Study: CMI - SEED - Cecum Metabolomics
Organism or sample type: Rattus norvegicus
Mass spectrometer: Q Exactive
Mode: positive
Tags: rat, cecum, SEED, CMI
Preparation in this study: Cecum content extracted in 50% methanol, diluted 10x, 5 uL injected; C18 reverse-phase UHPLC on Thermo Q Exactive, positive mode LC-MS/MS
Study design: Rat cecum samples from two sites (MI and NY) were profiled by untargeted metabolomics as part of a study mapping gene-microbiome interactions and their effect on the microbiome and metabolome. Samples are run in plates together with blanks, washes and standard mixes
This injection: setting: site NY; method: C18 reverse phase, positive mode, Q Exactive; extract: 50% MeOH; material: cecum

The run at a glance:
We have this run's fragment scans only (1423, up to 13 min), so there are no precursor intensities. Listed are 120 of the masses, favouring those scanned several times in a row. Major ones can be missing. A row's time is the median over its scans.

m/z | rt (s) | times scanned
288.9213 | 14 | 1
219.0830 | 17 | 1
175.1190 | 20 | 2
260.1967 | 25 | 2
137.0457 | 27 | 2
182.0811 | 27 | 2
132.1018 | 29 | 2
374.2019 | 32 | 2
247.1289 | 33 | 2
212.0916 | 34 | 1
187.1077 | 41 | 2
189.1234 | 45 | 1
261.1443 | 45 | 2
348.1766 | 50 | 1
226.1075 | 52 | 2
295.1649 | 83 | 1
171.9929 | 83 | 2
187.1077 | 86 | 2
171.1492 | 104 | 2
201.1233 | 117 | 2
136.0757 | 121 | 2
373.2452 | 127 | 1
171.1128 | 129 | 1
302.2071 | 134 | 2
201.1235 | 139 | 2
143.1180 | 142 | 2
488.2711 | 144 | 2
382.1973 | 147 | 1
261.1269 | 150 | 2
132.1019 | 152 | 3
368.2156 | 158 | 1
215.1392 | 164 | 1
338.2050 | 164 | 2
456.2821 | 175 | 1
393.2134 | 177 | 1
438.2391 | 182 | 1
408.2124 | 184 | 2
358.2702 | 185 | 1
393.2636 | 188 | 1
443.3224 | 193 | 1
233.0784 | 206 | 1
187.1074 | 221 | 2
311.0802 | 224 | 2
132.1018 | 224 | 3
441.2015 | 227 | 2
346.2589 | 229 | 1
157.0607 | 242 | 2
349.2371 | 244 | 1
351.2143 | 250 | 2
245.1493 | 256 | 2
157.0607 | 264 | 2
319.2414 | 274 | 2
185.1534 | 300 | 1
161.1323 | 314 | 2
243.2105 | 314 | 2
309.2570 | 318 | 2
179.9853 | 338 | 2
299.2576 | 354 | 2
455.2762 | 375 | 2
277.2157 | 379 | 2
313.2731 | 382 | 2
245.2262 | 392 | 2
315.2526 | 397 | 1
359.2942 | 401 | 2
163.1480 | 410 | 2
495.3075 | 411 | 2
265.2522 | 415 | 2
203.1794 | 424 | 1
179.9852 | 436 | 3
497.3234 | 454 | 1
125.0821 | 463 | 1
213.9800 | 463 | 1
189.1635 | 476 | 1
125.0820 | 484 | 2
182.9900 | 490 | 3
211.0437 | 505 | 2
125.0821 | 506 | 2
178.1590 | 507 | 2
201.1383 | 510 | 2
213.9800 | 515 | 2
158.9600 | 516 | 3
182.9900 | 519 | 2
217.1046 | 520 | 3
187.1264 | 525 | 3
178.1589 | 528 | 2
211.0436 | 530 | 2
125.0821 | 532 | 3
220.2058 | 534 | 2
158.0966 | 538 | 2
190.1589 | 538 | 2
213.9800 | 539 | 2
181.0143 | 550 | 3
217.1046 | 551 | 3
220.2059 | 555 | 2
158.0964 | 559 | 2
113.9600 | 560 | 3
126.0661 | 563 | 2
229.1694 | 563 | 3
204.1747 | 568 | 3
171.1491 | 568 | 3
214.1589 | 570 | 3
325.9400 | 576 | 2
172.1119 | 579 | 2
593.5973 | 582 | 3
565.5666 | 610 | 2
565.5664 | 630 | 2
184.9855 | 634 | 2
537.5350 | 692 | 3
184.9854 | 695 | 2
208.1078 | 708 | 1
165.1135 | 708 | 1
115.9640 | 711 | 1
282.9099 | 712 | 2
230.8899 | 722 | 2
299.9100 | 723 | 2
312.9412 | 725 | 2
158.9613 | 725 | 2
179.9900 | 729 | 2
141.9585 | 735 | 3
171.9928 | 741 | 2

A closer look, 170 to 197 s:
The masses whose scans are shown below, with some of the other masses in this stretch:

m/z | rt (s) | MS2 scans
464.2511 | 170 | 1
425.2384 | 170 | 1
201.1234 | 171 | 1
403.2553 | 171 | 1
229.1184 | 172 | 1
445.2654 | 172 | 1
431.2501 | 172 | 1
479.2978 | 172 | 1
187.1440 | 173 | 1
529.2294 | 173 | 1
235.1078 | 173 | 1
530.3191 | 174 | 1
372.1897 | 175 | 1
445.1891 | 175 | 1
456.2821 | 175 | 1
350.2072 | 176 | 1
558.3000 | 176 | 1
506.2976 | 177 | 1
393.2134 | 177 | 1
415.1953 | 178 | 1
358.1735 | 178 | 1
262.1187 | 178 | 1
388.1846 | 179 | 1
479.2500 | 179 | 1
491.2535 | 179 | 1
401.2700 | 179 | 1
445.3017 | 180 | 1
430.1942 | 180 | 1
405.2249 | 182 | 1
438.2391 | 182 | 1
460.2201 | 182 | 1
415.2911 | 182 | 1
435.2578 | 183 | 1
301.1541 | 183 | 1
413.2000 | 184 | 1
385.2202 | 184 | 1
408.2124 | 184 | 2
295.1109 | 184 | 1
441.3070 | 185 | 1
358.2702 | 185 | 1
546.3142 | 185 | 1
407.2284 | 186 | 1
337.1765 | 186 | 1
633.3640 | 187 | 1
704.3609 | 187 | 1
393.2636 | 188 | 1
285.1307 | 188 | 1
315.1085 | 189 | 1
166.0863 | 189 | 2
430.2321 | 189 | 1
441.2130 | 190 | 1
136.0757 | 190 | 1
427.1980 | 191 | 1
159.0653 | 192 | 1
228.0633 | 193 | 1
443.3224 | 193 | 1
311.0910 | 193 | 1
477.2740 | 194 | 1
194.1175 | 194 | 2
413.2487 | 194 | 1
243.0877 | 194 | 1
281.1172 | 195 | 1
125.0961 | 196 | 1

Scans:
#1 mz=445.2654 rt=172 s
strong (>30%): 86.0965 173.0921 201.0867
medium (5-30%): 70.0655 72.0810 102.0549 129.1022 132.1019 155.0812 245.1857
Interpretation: Likely formula C20H36N4O7 ([M+H]+, ion C20H37N4O7+). Estimated probability 0.99.
Annotated peaks:
- 245.1857 = C12H25N2O3+
- 201.0867 = C8H13N2O4+
- 173.0921 = C7H13N2O3+
- 155.0812 = C7H11N2O2+
- 132.1019 = C6H14NO2+
- 129.1022 = C6H13N2O+
- 102.0549 = C4H8NO2+
- 86.0965 = C5H12N+
- 72.0810 = C4H10N+
- 70.0655 = C4H8N+

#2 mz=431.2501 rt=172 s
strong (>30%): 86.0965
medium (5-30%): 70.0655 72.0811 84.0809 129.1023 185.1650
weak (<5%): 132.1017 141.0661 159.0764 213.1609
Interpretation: Likely formula C19H34N4O7 ([M+H]+, ion C19H35N4O7+). Estimated probability 0.91.
Annotated peaks:
- 185.1650 = C10H21N2O+
- 129.1023 = C6H13N2O+
- 86.0965 = C5H12N+
- 84.0809 = C5H10N+
- 72.0811 = C4H10N+
- 70.0655 = C4H8N+

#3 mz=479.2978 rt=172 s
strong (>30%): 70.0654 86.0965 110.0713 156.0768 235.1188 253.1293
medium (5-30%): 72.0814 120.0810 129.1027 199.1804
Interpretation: Composition C23H39N6O5+; not identified further. Estimated probability 0.99. Class: Polypeptides.
Annotated peaks:
- 253.1293 = C11H17N4O3+
- 235.1188 = C11H15N4O2+
- 199.1804 = C11H23N2O+
- 156.0768 = C6H10N3O2+
- 129.1027 = C6H13N2O+
- 120.0810 = C8H10N+
- 110.0713 = C5H8N3+
- 86.0965 = C5H12N+
- 72.0814 = C4H10N+
- 70.0654 = C4H8N+

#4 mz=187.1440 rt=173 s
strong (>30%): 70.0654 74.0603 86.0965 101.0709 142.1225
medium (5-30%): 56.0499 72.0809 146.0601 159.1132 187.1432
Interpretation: Composition C9H19N2O2+; not identified further. Estimated probability 0.99.
Annotated peaks:
- 187.1432 = precursor
- 159.1132 = C7H15N2O2+
- 142.1225 = C8H16NO+
- 101.0709 = C4H9N2O+
- 86.0965 = C5H12N+
- 74.0603 = C3H8NO+
- 72.0809 = C4H10N+
- 70.0654 = C4H8N+
- 56.0499 = C3H6N+

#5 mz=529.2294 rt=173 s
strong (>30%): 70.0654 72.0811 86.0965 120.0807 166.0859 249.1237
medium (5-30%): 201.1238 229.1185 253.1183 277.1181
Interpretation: Likely formula C26H32N4O8 ([M+H]+, ion C26H33N4O8+). Estimated probability 0.85.
Chance of each structure for C26H32N4O8 [M+H]+:
- NC(Cc1ccccc1)C(=O)NC(CCC(=O)O)C(=O)NC(CO)C(=O)NC(Cc1ccccc1)C(=O)O (in silico), p=10%
- NC(Cc1ccccc1)C(=O)NC(CCC(=O)O)C(=O)NC(Cc1ccccc1)C(=O)NC(CO)C(=O)O (in silico), p=3%
- none of these, p=87%
Annotated peaks:
- 277.1181 = C14H17N2O4+
- 253.1183 = C12H17N2O4+
- 249.1237 = C13H17N2O3+
- 229.1185 = C10H17N2O4+
- 201.1238 = C9H17N2O3+
- 166.0859 = C9H12NO2+
- 120.0807 = C8H10N+
- 86.0965 = C5H12N+
- 72.0811 = C4H10N+
- 70.0654 = C4H8N+

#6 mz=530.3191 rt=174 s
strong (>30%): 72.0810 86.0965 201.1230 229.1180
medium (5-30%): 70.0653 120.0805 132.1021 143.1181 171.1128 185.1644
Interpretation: Likely formula C24H43N5O8 ([M+H]+, ion C24H44N5O8+). Estimated probability 0.95. Class: Carboxylic acids and derivatives.
Annotated peaks:
- 229.1180 = C10H17N2O4+
- 201.1230 = C9H17N2O3+
- 185.1644 = C10H21N2O+
- 171.1128 = C8H15N2O2+
- 143.1181 = C7H15N2O+
- 132.1021 = C6H14NO2+
- 120.0805 = C8H10N+
- 86.0965 = C5H12N+
- 72.0810 = C4H10N+
- 70.0653 = C4H8N+

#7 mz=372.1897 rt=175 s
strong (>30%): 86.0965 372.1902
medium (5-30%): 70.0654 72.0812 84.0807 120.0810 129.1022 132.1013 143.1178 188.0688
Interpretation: [M+Na]+ of C18H27N3O4; a weak lead is Ala-Leu-Phe, CC(C)CC(NC(=O)C(C)N)C(=O)NC(Cc1ccccc1)C(=O)O or something close to it. Estimated probability 0.52. Class: Polypeptides. This ion alone may not settle the call.
Annotated peaks:
- 372.1902 = precursor
- 188.0688 = C9H11NNaO2+
- 143.1178 = C7H15N2O+
- 132.1013 = C6H14NO2+
- 129.1022 = C6H13N2O+
- 120.0810 = C8H10N+
- 86.0965 = C5H12N+
- 84.0807 = C5H10N+
- 72.0812 = C4H10N+
- 70.0654 = C4H8N+

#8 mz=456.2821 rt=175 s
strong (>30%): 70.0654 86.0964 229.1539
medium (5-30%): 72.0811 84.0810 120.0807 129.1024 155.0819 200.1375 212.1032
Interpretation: Likely formula C21H37N5O6 ([M+H]+, ion C21H38N5O6+). Estimated probability 0.95. Class: Polypeptides.
Annotated peaks:
- 229.1539 = C11H21N2O3+
- 212.1032 = C9H14N3O3+
- 155.0819 = C7H11N2O2+
- 129.1024 = C6H13N2O+
- 120.0807 = C8H10N+
- 86.0964 = C5H12N+
- 84.0810 = C5H10N+
- 72.0811 = C4H10N+
- 70.0654 = C4H8N+

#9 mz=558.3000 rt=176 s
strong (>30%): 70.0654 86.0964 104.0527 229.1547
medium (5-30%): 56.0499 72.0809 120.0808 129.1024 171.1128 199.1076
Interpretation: Fragments with one fitting formula: 171.1128 C8H15N2O2+, 129.1024 C6H13N2O+, 120.0808 C8H10N+, 86.0964 C5H12N+, 72.0809 C4H10N+, 70.0654 C4H8N+, 56.0499 C3H6N+. Often a marker: 86.0964 (leucine or isoleucine immonium), 70.0654 (proline immonium); isomers are possible.

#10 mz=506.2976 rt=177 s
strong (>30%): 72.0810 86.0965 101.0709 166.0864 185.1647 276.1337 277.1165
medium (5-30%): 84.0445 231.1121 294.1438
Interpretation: Likely formula C25H39N5O6 ([M+H]+, ion C25H40N5O6+). Estimated probability 0.99. Class: Polypeptides.
Chance of each structure for C25H39N5O6 [M+H]+:
- CCC(C)C(N)C(=O)NC(C(=O)NC(CCC(N)=O)C(=O)NC(Cc1ccccc1)C(=O)O)C(C)C (in silico), p=20%
- none of these, p=80%
Annotated peaks:
- 294.1438 = C14H20N3O4+
- 277.1165 = C12H15N5O3+•
- 276.1337 = C14H18N3O3+
- 231.1121 = C13H15N2O2+
- 185.1647 = C10H21N2O+
- 166.0864 = C9H12NO2+
- 101.0709 = C4H9N2O+
- 86.0965 = C5H12N+
- 84.0445 = C4H6NO+
- 72.0810 = C4H10N+

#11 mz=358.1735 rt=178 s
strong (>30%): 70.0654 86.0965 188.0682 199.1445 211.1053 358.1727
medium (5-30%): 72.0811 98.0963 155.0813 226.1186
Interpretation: Likely formula C17H25N3O4 ([M+Na]+, ion C17H25N3NaO4+). This ion alone may not settle the call. Estimated probability 0.73.
Annotated peaks:
- 358.1727 = precursor
- 226.1186 = C10H16N3O3+
- 211.1053 = C8H16N2NaO3+
- 199.1445 = C10H19N2O2+
- 188.0682 = C9H11NNaO2+
- 155.0813 = C7H11N2O2+
- 98.0963 = C6H12N+
- 86.0965 = C5H12N+
- 72.0811 = C4H10N+
- 70.0654 = C4H8N+

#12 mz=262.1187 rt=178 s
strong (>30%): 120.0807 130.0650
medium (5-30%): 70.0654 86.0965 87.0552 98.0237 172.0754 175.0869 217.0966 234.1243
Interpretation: Likely formula C13H15N3O3 ([M+H]+, ion C13H16N3O3+). Estimated probability 0.81. Class: Carboxylic acids and derivatives.
Chance of each structure:
- 2-[(2S,5S)-5-benzyl-3,6-dioxopiperazin-2-yl]acetamide, NC(=O)CC1NC(=O)C(Cc2ccccc2)NC1=O as [M+H]+ (in silico), p=15%
- asparaginyl-phenylalanine, NC(=O)CC(N)C(=O)NC(Cc1ccccc1)C(=O)O as [M+H-H2O]+, p=8%
- none of these, p=77%
Annotated peaks:
- 234.1243 = C12H16N3O2+
- 217.0966 = C12H13N2O2+
- 175.0869 = C10H11N2O+
- 172.0754 = C11H10NO+
- 130.0650 = C9H8N+
- 120.0807 = C8H10N+
- 98.0237 = C4H4NO2+
- 87.0552 = C3H7N2O+
- 86.0965 = C5H12N+
- 70.0654 = C4H8N+

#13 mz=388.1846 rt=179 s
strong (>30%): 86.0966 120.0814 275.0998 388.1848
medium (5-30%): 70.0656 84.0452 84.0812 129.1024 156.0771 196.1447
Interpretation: [M+Na]+ of C18H27N3O5; a weak lead is Ser-Leu-Phe, CC(C)CC(NC(=O)C(N)CO)C(=O)NC(Cc1ccccc1)C(=O)O or something close to it. Estimated probability 0.51. Class: Polypeptides. This ion alone may not settle the call.
Annotated peaks:
- 388.1848 = precursor
- 275.0998 = C12H16N2NaO4+
- 196.1447 = C10H18N3O+
- 156.0771 = C6H10N3O2+
- 129.1024 = C6H13N2O+
- 120.0814 = C8H10N+
- 86.0966 = C5H12N+
- 84.0812 = C5H10N+
- 84.0452 = C4H6NO+
- 70.0656 = C4H8N+

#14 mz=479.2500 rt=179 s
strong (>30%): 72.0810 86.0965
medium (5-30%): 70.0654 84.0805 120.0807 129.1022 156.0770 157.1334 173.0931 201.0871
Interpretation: Likely formula C23H34N4O7 ([M+H]+, ion C23H35N4O7+). Estimated probability 0.96.
Annotated peaks:
- 201.0871 = C8H13N2O4+
- 157.1334 = C8H17N2O+
- 156.0770 = C6H10N3O2+
- 129.1022 = C6H13N2O+
- 120.0807 = C8H10N+
- 86.0965 = C5H12N+
- 84.0805 = C5H10N+
- 72.0810 = C4H10N+
- 70.0654 = C4H8N+

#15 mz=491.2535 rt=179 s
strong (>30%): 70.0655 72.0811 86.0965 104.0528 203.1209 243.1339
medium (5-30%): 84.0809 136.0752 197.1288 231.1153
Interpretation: Fragments with one fitting formula: 86.0965 C5H12N+, 84.0809 C5H10N+, 72.0811 C4H10N+, 70.0655 C4H8N+. Often a marker: 86.0965 (leucine or isoleucine immonium), 70.0655 (proline immonium); isomers are possible.

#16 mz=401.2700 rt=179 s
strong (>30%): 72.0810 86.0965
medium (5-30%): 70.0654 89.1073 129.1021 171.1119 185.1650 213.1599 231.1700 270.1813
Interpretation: Fragments with one fitting formula: 129.1021 C6H13N2O+, 89.1073 C4H13N2+, 86.0965 C5H12N+, 72.0810 C4H10N+, 70.0654 C4H8N+. Often a marker: 86.0965 (leucine or isoleucine immonium), 70.0654 (proline immonium); isomers are possible.

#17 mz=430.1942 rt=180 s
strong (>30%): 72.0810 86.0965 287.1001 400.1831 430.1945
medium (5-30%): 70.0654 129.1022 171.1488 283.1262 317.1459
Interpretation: Likely formula C20H29N3O6 ([M+Na]+, ion C20H29N3NaO6+). This ion alone may not settle the call. Estimated probability 0.71.
Annotated peaks:
- 430.1945 = precursor
- 400.1831 = C19H27N3NaO5+
- 317.1459 = C15H22N2NaO4+
- 287.1001 = C13H16N2NaO4+
- 283.1262 = C11H20N2NaO5+
- 171.1488 = C9H19N2O+
- 129.1022 = C6H13N2O+
- 86.0965 = C5H12N+
- 72.0810 = C4H10N+
- 70.0654 = C4H8N+

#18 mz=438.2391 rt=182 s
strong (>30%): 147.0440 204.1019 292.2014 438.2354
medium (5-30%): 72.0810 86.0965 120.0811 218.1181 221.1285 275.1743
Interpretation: C25H31N3O4, [M+H]+: Dicoumaroyl Spermidine or an isomer (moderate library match). O=C(C=Cc1ccc(O)cc1)NCCCCNCCCNC(=O)C=Cc1ccc(O)cc1. Class: Benzenoids / Benzene and substituted derivatives.
Annotated peaks:
- 438.2354 = precursor
- 292.2014 = C16H26N3O2+
- 275.1743 = C16H23N2O2+
- 221.1285 = C12H17N2O2+
- 204.1019 = C12H14NO2+
- 147.0440 = C9H7O2+
- 72.0810 = C4H10N+

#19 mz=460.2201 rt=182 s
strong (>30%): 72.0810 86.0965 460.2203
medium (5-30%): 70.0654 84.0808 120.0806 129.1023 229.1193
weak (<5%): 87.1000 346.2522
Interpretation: Appears at about the same time as scan 18, and the two masses fit one molecule, C25H31N3O4, as [M+H]+ there and [M+Na]+ here. [M+Na]+ of C25H31N3O4; a weak lead is Dicoumaroyl Spermidine, O=C(C=Cc1ccc(O)cc1)NCCCCNCCCNC(=O)C=Cc1ccc(O)cc1 or something close to it. This ion alone may not settle the call. Estimated probability 0.60.
Annotated peaks:
- 460.2203 = precursor
- 229.1193 = C13H18NaO2+
- 129.1023 = C6H13N2O+
- 120.0806 = C8H10N+
- 86.0965 = C5H12N+
- 84.0808 = C5H10N+
- 72.0810 = C4H10N+
- 70.0654 = C4H8N+

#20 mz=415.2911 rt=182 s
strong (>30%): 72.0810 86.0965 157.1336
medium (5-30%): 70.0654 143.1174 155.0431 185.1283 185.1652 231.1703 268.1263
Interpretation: Likely formula C20H38N4O5 ([M+H]+, ion C20H39N4O5+). Estimated probability 0.97. Class: Polypeptides.
Chance of each structure for C20H38N4O5 [M+H]+:
- CCC(C)C(NC(=O)C(NC(=O)C(NC(=O)C(C)N)C(C)CC)C(C)C)C(=O)O (in silico), p=7%
- CCC(C)C(NC(=O)C(C)N)C(=O)NC(C(=O)NC(CC(C)C)C(=O)O)C(C)C (in silico), p=3%
- none of these, p=90%
Annotated peaks:
- 231.1703 = C11H23N2O3+
- 185.1652 = C10H21N2O+
- 185.1283 = C9H17N2O2+
- 157.1336 = C8H17N2O+
- 143.1174 = C7H15N2O+
- 86.0965 = C5H12N+
- 72.0810 = C4H10N+
- 70.0654 = C4H8N+

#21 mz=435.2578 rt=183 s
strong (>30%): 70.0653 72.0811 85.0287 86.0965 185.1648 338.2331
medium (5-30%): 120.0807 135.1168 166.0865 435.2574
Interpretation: Fragments with one fitting formula: 166.0865 C9H12NO2+, 135.1168 C10H15+, 120.0807 C8H10N+, 86.0965 C5H12N+, 85.0287 C4H5O2+, 72.0811 C4H10N+, 70.0653 C4H8N+. Often a marker: 120.0807 (phenylalanine immonium), 86.0965 (leucine or isoleucine immonium), 70.0653 (proline immonium); isomers are possible.

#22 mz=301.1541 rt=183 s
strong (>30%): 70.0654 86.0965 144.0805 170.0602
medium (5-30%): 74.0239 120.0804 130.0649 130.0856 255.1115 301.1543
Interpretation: Composition C17H21N2O3+; not identified further. Estimated probability 0.99.
Annotated peaks:
- 301.1543 = precursor
- 170.0602 = C11H8NO+
- 144.0805 = C10H10N+
- 130.0856 = C6H12NO2+
- 130.0649 = C9H8N+
- 120.0804 = C8H10N+
- 86.0965 = C5H12N+
- 74.0239 = C2H4NO2+
- 70.0654 = C4H8N+

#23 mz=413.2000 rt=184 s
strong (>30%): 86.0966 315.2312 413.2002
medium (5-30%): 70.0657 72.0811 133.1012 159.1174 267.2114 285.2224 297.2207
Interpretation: Candidate ion formulas, none certain: C22H29N4O2S+, score 0.60. Top candidate: [M+H]+ of C22H28N4O2S. Under C22H29N4O2S+: peaks explained: 285.2224 C20H29O+, 267.2114 C20H27+, 159.1174 C12H15+, 133.1012 C10H13+, 86.0966 C5H12N+, 72.0811 C4H10N+, 70.0657 C4H8N+.

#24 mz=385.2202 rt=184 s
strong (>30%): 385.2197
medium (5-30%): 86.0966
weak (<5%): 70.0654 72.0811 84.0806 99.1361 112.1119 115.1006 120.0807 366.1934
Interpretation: Fragments with one fitting formula: 120.0807 C8H10N+, 112.1119 C7H14N+, 86.0966 C5H12N+, 84.0806 C5H10N+, 72.0811 C4H10N+, 70.0654 C4H8N+. Often a marker: 120.0807 (phenylalanine immonium), 86.0966 (leucine or isoleucine immonium), 70.0654 (proline immonium); isomers are possible.

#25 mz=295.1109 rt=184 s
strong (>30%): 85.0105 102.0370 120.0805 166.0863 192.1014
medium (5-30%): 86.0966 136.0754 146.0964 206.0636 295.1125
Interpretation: Likely formula C14H18N2O3S ([M+H]+, ion C14H19N2O3S+). Estimated probability 0.96.
Annotated peaks:
- 295.1125 = precursor
- 206.0636 = C11H12NOS+
- 192.1014 = C11H14NO2+
- 166.0863 = C9H12NO2+
- 146.0964 = C10H12N+
- 136.0754 = C8H10NO+
- 120.0805 = C8H10N+
- 102.0370 = C4H8NS+
- 86.0966 = C5H12N+
- 85.0105 = C4H5S+

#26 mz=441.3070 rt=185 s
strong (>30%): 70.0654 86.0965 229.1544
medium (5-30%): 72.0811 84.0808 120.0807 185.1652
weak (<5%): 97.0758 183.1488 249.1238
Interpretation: Likely formula C22H40N4O5 ([M+H]+, ion C22H41N4O5+). Estimated probability 0.98.
Annotated peaks:
- 229.1544 = C11H21N2O3+
- 185.1652 = C10H21N2O+
- 183.1488 = C10H19N2O+
- 120.0807 = C8H10N+
- 97.0758 = C5H9N2+
- 86.0965 = C5H12N+
- 84.0808 = C5H10N+
- 72.0811 = C4H10N+
- 70.0654 = C4H8N+

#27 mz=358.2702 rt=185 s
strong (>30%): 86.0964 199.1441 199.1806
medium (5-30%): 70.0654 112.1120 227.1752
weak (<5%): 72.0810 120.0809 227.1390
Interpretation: Likely formula C18H35N3O4 ([M+H]+, ion C18H36N3O4+). Estimated probability 0.99.
Chance of each structure for C18H35N3O4 [M+H]+:
- Leu-leu-leu, CC(C)CC(N)C(=O)NC(CC(C)C)C(=O)NC(CC(C)C)C(=O)O, p=13%
- none of these, p=87%
Annotated peaks:
- 227.1752 = C12H23N2O2+
- 227.1390 = C11H19N2O3+
- 199.1806 = C11H23N2O+
- 199.1441 = C10H19N2O2+
- 112.1120 = C7H14N+
- 86.0964 = C5H12N+
- 70.0654 = C4H8N+

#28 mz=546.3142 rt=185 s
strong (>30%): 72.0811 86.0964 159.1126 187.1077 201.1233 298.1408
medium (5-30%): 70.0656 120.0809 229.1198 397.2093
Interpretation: Likely formula C24H43N5O9 ([M+H]+, ion C24H44N5O9+). Estimated probability 0.99.
Annotated peaks:
- 201.1233 = C9H17N2O3+
- 187.1077 = C8H15N2O3+
- 159.1126 = C7H15N2O2+
- 120.0809 = C8H10N+
- 86.0964 = C5H12N+
- 72.0811 = C4H10N+
- 70.0656 = C4H8N+

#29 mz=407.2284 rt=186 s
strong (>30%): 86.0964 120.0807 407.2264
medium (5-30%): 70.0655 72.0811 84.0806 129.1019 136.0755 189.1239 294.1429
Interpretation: Likely formula C20H30N4O5 ([M+H]+, ion C20H31N4O5+). Estimated probability 0.96.
Chance of each structure for C20H30N4O5 [M+H]+:
- Gln-Phe-Ile, CCC(C)C(NC(=O)C(Cc1ccccc1)NC(=O)C(N)CCC(N)=O)C(=O)O, p=15%
- none of these, p=85%
Annotated peaks:
- 407.2264 = precursor
- 189.1239 = C8H17N2O3+
- 136.0755 = C8H10NO+
- 129.1019 = C6H13N2O+
- 120.0807 = C8H10N+
- 86.0964 = C5H12N+
- 84.0806 = C5H10N+
- 72.0811 = C4H10N+
- 70.0655 = C4H8N+

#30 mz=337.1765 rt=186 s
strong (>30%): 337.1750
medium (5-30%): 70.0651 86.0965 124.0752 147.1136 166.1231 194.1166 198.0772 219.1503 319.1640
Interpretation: Fragments with one fitting formula: 166.1231 C10H16NO+, 86.0965 C5H12N+, 70.0651 C4H8N+. Often a marker: 86.0965 (leucine or isoleucine immonium), 70.0651 (proline immonium); isomers are possible.

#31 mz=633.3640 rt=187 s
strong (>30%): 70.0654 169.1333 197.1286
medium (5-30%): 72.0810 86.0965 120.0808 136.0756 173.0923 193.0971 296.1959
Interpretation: Likely formula C31H48N6O8 ([M+H]+, ion C31H49N6O8+). Estimated probability 0.92. Class: Polypeptides.
Chance of each structure for C31H48N6O8 [M+H]+:
- CC(C)C(NC(=O)C(NC(=O)C(NC(=O)C1CCCN1C(=O)C(Cc1ccc(O)cc1)NC(=O)CN)C(C)C)C(C)C)C(=O)O (in silico), p=22%
- none of these, p=78%
Annotated peaks:
- 296.1959 = C15H26N3O3+
- 197.1286 = C10H17N2O2+
- 193.0971 = C10H13N2O2+
- 173.0923 = C7H13N2O3+
- 169.1333 = C9H17N2O+
- 136.0756 = C8H10NO+
- 120.0808 = C8H10N+
- 86.0965 = C5H12N+
- 72.0810 = C4H10N+
- 70.0654 = C4H8N+

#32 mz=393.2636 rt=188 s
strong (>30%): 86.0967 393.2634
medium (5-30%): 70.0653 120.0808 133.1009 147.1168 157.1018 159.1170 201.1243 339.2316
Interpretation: Mass differences fit 3 H2O to 339.2316. Fragments with one fitting formula: 159.1170 C12H15+, 157.1018 C12H13+, 147.1168 C11H15+, 133.1009 C10H13+, 120.0808 C8H10N+, 86.0967 C5H12N+, 70.0653 C4H8N+. Often a marker: 120.0808 (phenylalanine immonium), 86.0967 (leucine or isoleucine immonium), 70.0653 (proline immonium); isomers are possible. Candidate ion formulas, none certain: C24H33N4O+, score 0.14.

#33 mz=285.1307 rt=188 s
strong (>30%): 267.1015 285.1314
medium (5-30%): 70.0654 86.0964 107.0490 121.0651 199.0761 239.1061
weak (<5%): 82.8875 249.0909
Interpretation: Reads as calcium adduct ion (CaC12H25N2OS+). Estimated probability 0.51.

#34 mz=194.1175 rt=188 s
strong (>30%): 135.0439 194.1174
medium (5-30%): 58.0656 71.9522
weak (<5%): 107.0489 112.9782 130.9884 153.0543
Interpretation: Tentatively (4-carboxyphenyl)methyl-trimethylazanium, C[N+](C)(C)Cc1ccc(C(=O)O)cc1 (C11H16NO2, [M]+). Estimated probability 0.57.
Chance of each structure for C11H16NO2 [M]+:
- (4-carboxyphenyl)methyl-trimethylazanium, C[N+](C)(C)Cc1ccc(C(=O)O)cc1, p=57%
- (3-carboxyphenyl)methyl-trimethylazanium, C[N+](C)(C)Cc1cccc(C(=O)O)c1, p=6%
- none of these, p=37%
Annotated peaks:
- 194.1174 = precursor
- 135.0439 = C8H7O2+
- 107.0489 = C7H7O+
- 58.0656 = C3H8N+

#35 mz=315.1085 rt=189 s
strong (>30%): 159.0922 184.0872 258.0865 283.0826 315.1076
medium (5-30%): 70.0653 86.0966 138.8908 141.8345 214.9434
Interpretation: Likely formula C15H14N4O4 ([M+H]+, ion C15H15N4O4+). Estimated probability 0.93.
Annotated peaks:
- 315.1076 = precursor
- 283.0826 = C14H11N4O3+
- 258.0865 = C13H12N3O3+
- 184.0872 = C11H10N3+
- 159.0922 = C10H11N2+
- 70.0653 = C4H8N+

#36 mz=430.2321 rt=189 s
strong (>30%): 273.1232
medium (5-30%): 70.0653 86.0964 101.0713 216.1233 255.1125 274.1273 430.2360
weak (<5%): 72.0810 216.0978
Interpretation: Fragments with one fitting formula: 101.0713 C4H9N2O+, 86.0964 C5H12N+, 70.0653 C4H8N+. Often a marker: 86.0964 (leucine or isoleucine immonium), 70.0653 (proline immonium); isomers are possible.

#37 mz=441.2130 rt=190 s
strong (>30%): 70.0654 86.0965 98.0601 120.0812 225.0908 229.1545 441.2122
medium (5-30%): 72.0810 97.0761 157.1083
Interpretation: Likely formula C23H28N4O5 ([M+H]+, ion C23H29N4O5+). Estimated probability 0.73.
Chance of each structure for C23H28N4O5 [M+H]+:
- N=C(N)NCCCCNC(=O)C1c2cc(CCC(=O)O)ccc2OC1c1ccc(O)cc1 (in silico), p=13%
- N=C(N)NCCCCNC(=O)C1C(c2ccc(O)cc2)C(C(=O)O)C1c1ccc(O)cc1 (in silico), p=3%
- none of these, p=84%
Annotated peaks:
- 441.2122 = precursor
- 229.1545 = C11H21N2O3+
- 225.0908 = C15H13O2+
- 157.1083 = C6H13N4O+
- 120.0812 = C8H10N+
- 98.0601 = C5H8NO+
- 97.0761 = C5H9N2+
- 86.0965 = C5H12N+
- 72.0810 = C4H10N+
- 70.0654 = C4H8N+

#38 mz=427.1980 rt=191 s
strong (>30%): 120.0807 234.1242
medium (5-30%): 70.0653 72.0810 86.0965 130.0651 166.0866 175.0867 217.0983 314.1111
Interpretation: [M+H]+ of C22H26N4O5; probably Asn-Phe-Phe, NC(=O)CC(N)C(=O)NC(Cc1ccccc1)C(=O)NC(Cc1ccccc1)C(=O)O or a near isomer. Estimated probability 0.73. Class: Polypeptides.
Annotated peaks:
- 234.1242 = C12H16N3O2+
- 175.0867 = C10H11N2O+
- 166.0866 = C9H12NO2+
- 130.0651 = C9H8N+
- 120.0807 = C8H10N+
- 86.0965 = C5H12N+
- 72.0810 = C4H10N+
- 70.0653 = C4H8N+

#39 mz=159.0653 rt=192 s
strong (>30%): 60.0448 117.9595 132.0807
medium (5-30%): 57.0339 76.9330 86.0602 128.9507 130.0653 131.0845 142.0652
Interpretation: Best ion formula, uncertain: C7H11O4+. A better scan would help confirm this.

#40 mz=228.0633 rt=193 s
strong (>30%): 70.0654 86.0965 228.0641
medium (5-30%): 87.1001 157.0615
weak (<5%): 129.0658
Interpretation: Likely formula C11H11NO3 ([M+Na]+, ion C11H11NNaO3+). This ion alone may not settle the call. Estimated probability 0.89.
Annotated peaks:
- 228.0641 = precursor
- 157.0615 = C9H10NaO+
- 70.0654 = C4H8N+

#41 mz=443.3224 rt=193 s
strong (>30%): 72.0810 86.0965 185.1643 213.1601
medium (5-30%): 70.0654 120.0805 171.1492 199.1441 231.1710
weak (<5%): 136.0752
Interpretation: Likely formula C22H42N4O5 ([M+H]+, ion C22H43N4O5+). Estimated probability 0.97. Class: Polypeptides.
Annotated peaks:
- 231.1710 = C11H23N2O3+
- 213.1601 = C11H21N2O2+
- 199.1441 = C10H19N2O2+
- 185.1643 = C10H21N2O+
- 171.1492 = C9H19N2O+
- 136.0752 = C8H10NO+
- 120.0805 = C8H10N+
- 86.0965 = C5H12N+
- 72.0810 = C4H10N+
- 70.0654 = C4H8N+

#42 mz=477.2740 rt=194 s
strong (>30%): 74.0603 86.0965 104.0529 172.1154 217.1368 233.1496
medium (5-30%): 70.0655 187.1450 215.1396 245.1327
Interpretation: [M+H]+ of C21H40N4O6S; a weak lead is CCC(C)C(NC(=O)C(N)CCSC)C(=O)NC(C(=O)NC(CC(C)C)C(=O)O)C(C)O or something close to it. Estimated probability 0.52. Class: Carboxylic acids and derivatives.
Annotated peaks:
- 233.1496 = C10H21N2O4+
- 217.1368 = C10H21N2OS+
- 215.1396 = C10H19N2O3+
- 187.1450 = C9H19N2O2+
- 172.1154 = C9H18NS+
- 104.0529 = C4H10NS+
- 86.0965 = C5H12N+
- 74.0603 = C3H8NO+
- 70.0655 = C4H8N+

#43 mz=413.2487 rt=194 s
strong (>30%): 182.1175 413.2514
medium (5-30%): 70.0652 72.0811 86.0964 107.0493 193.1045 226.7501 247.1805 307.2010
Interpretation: Fragments with one fitting formula: 107.0493 C7H7O+, 86.0964 C5H12N+, 72.0811 C4H10N+, 70.0652 C4H8N+. Often a marker: 86.0964 (leucine or isoleucine immonium), 70.0652 (proline immonium); isomers are possible.

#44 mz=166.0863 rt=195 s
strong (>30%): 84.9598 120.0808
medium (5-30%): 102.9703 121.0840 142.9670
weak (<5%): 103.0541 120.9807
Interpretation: Likely Phenylalanine, NC(Cc1ccccc1)C(=O)O (C9H11NO2, [M+H]+). A better scan would help confirm this. Estimated probability 0.81.
Chance of each structure for C9H11NO2 [M+H]+:
- Phenylalanine, NC(Cc1ccccc1)C(=O)O, p=81%
- none of these, p=19%
Annotated peaks:
- 120.0808 = C8H10N+ phenylalanine immonium
- 103.0541 = C8H7+

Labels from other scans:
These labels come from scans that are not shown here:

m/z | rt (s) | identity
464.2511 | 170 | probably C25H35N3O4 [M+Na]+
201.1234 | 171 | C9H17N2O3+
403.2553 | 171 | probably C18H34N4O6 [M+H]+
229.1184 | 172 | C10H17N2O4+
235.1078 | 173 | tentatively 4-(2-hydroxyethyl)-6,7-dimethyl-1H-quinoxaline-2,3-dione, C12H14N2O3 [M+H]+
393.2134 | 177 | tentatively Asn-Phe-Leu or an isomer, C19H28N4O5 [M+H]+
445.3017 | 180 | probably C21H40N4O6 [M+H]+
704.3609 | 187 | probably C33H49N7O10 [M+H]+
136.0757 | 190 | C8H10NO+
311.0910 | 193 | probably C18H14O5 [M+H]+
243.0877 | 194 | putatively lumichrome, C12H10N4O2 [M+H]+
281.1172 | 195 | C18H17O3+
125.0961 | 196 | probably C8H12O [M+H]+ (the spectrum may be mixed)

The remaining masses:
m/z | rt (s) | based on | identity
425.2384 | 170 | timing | probably [M+Na]+ of the molecule that gives 403.2553 (C18H34N4O6)
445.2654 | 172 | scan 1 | probably C20H36N4O7 [M+H]+
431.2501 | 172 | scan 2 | probably C19H34N4O7 [M+H]+
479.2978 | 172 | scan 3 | C23H39N6O5+
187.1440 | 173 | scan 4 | C9H19N2O2+
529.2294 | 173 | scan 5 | probably C26H32N4O8 [M+H]+
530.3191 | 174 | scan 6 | probably C24H43N5O8 [M+H]+
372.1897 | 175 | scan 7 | tentatively Ala-Leu-Phe or an isomer, C18H27N3O4 [M+Na]+
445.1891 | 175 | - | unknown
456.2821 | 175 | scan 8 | probably C21H37N5O6 [M+H]+
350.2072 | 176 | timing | probably [M+H]+ of the molecule that gives 372.1897 (tentatively Ala-Leu-Phe or an isomer)
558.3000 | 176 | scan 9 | unknown
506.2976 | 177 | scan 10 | probably C25H39N5O6 [M+H]+
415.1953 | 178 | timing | probably [M+Na]+ of the molecule that gives 393.2134 (tentatively Asn-Phe-Leu or an isomer)
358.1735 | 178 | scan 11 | probably C17H25N3O4 [M+Na]+
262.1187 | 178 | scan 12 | probably C13H15N3O3 [M+H]+
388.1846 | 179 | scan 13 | tentatively Ser-Leu-Phe or an isomer, C18H27N3O5 [M+Na]+
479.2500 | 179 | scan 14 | probably C23H34N4O7 [M+H]+
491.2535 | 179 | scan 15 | unknown
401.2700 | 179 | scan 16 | unknown
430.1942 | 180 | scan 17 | probably C20H29N3O6 [M+Na]+
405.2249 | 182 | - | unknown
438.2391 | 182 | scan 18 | tentatively Dicoumaroyl Spermidine or an isomer, C25H31N3O4 [M+H]+
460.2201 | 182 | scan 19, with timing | probably [M+Na]+ of the molecule that gives 438.2391 (tentatively Dicoumaroyl Spermidine or an isomer)
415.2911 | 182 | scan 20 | probably C20H38N4O5 [M+H]+
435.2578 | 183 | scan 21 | unknown
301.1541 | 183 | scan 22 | C17H21N2O3+
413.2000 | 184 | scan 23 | unknown
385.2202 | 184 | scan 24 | unknown
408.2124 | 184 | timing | probably [M+H]+ of the molecule that gives 430.1942 (C20H29N3O6)
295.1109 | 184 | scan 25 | probably C14H18N2O3S [M+H]+
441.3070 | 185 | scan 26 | probably C22H40N4O5 [M+H]+
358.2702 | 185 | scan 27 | probably C18H35N3O4 [M+H]+
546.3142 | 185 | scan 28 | probably C24H43N5O9 [M+H]+
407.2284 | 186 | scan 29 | probably C20H30N4O5 [M+H]+
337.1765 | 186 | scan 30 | unknown
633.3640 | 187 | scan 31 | probably C31H48N6O8 [M+H]+
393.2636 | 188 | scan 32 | unknown
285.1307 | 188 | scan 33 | probably a calcium adduct ion
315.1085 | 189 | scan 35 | probably C15H14N4O4 [M+H]+
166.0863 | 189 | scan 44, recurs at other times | likely Phenylalanine, C9H11NO2 [M+H]+ (perhaps background, or a peak's tail)
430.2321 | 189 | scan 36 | unknown
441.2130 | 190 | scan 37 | probably C23H28N4O5 [M+H]+
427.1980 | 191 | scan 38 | likely Asn-Phe-Phe or an isomer, C22H26N4O5 [M+H]+
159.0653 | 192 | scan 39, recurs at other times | tentatively C7H11O4+ (perhaps background, or a peak's tail)
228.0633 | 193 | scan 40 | probably C11H11NO3 [M+Na]+
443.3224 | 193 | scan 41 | probably C22H42N4O5 [M+H]+
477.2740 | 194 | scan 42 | tentatively CCC(C)C(NC(=O)C(N)CCSC)C(=O)NC(C(=O)NC(CC(C)C)C(=O)O)C(C)O or an isomer, C21H40N4O6S [M+H]+
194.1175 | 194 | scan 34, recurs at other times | tentatively (4-carboxyphenyl)methyl-trimethylazanium, C11H16NO2 [M]+, usually a lab contaminant (perhaps background, or a peak's tail)
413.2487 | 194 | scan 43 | unknown

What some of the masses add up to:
- At 171 s, 2 masses probably come from one molecule, C18H34N4O6: 403.2553 [M+H]+ and 425.2384 [M+Na]+.
- At 175 s, 2 masses probably come from one molecule, tentatively Ala-Leu-Phe or an isomer (C18H27N3O4): 372.1897 [M+Na]+ and 350.2072 [M+H]+.
- At 177 s, 2 masses probably come from one molecule, tentatively Asn-Phe-Leu or an isomer (C19H28N4O5): 393.2134 [M+H]+ and 415.1953 [M+Na]+.
- At 180 s, 2 masses probably come from one molecule, C20H29N3O6: 430.1942 [M+Na]+ and 408.2124 [M+H]+.
- At 182 s, 2 masses probably come from one molecule, tentatively Dicoumaroyl Spermidine or an isomer (C25H31N3O4): 438.2391 [M+H]+ and 460.2201 [M+Na]+.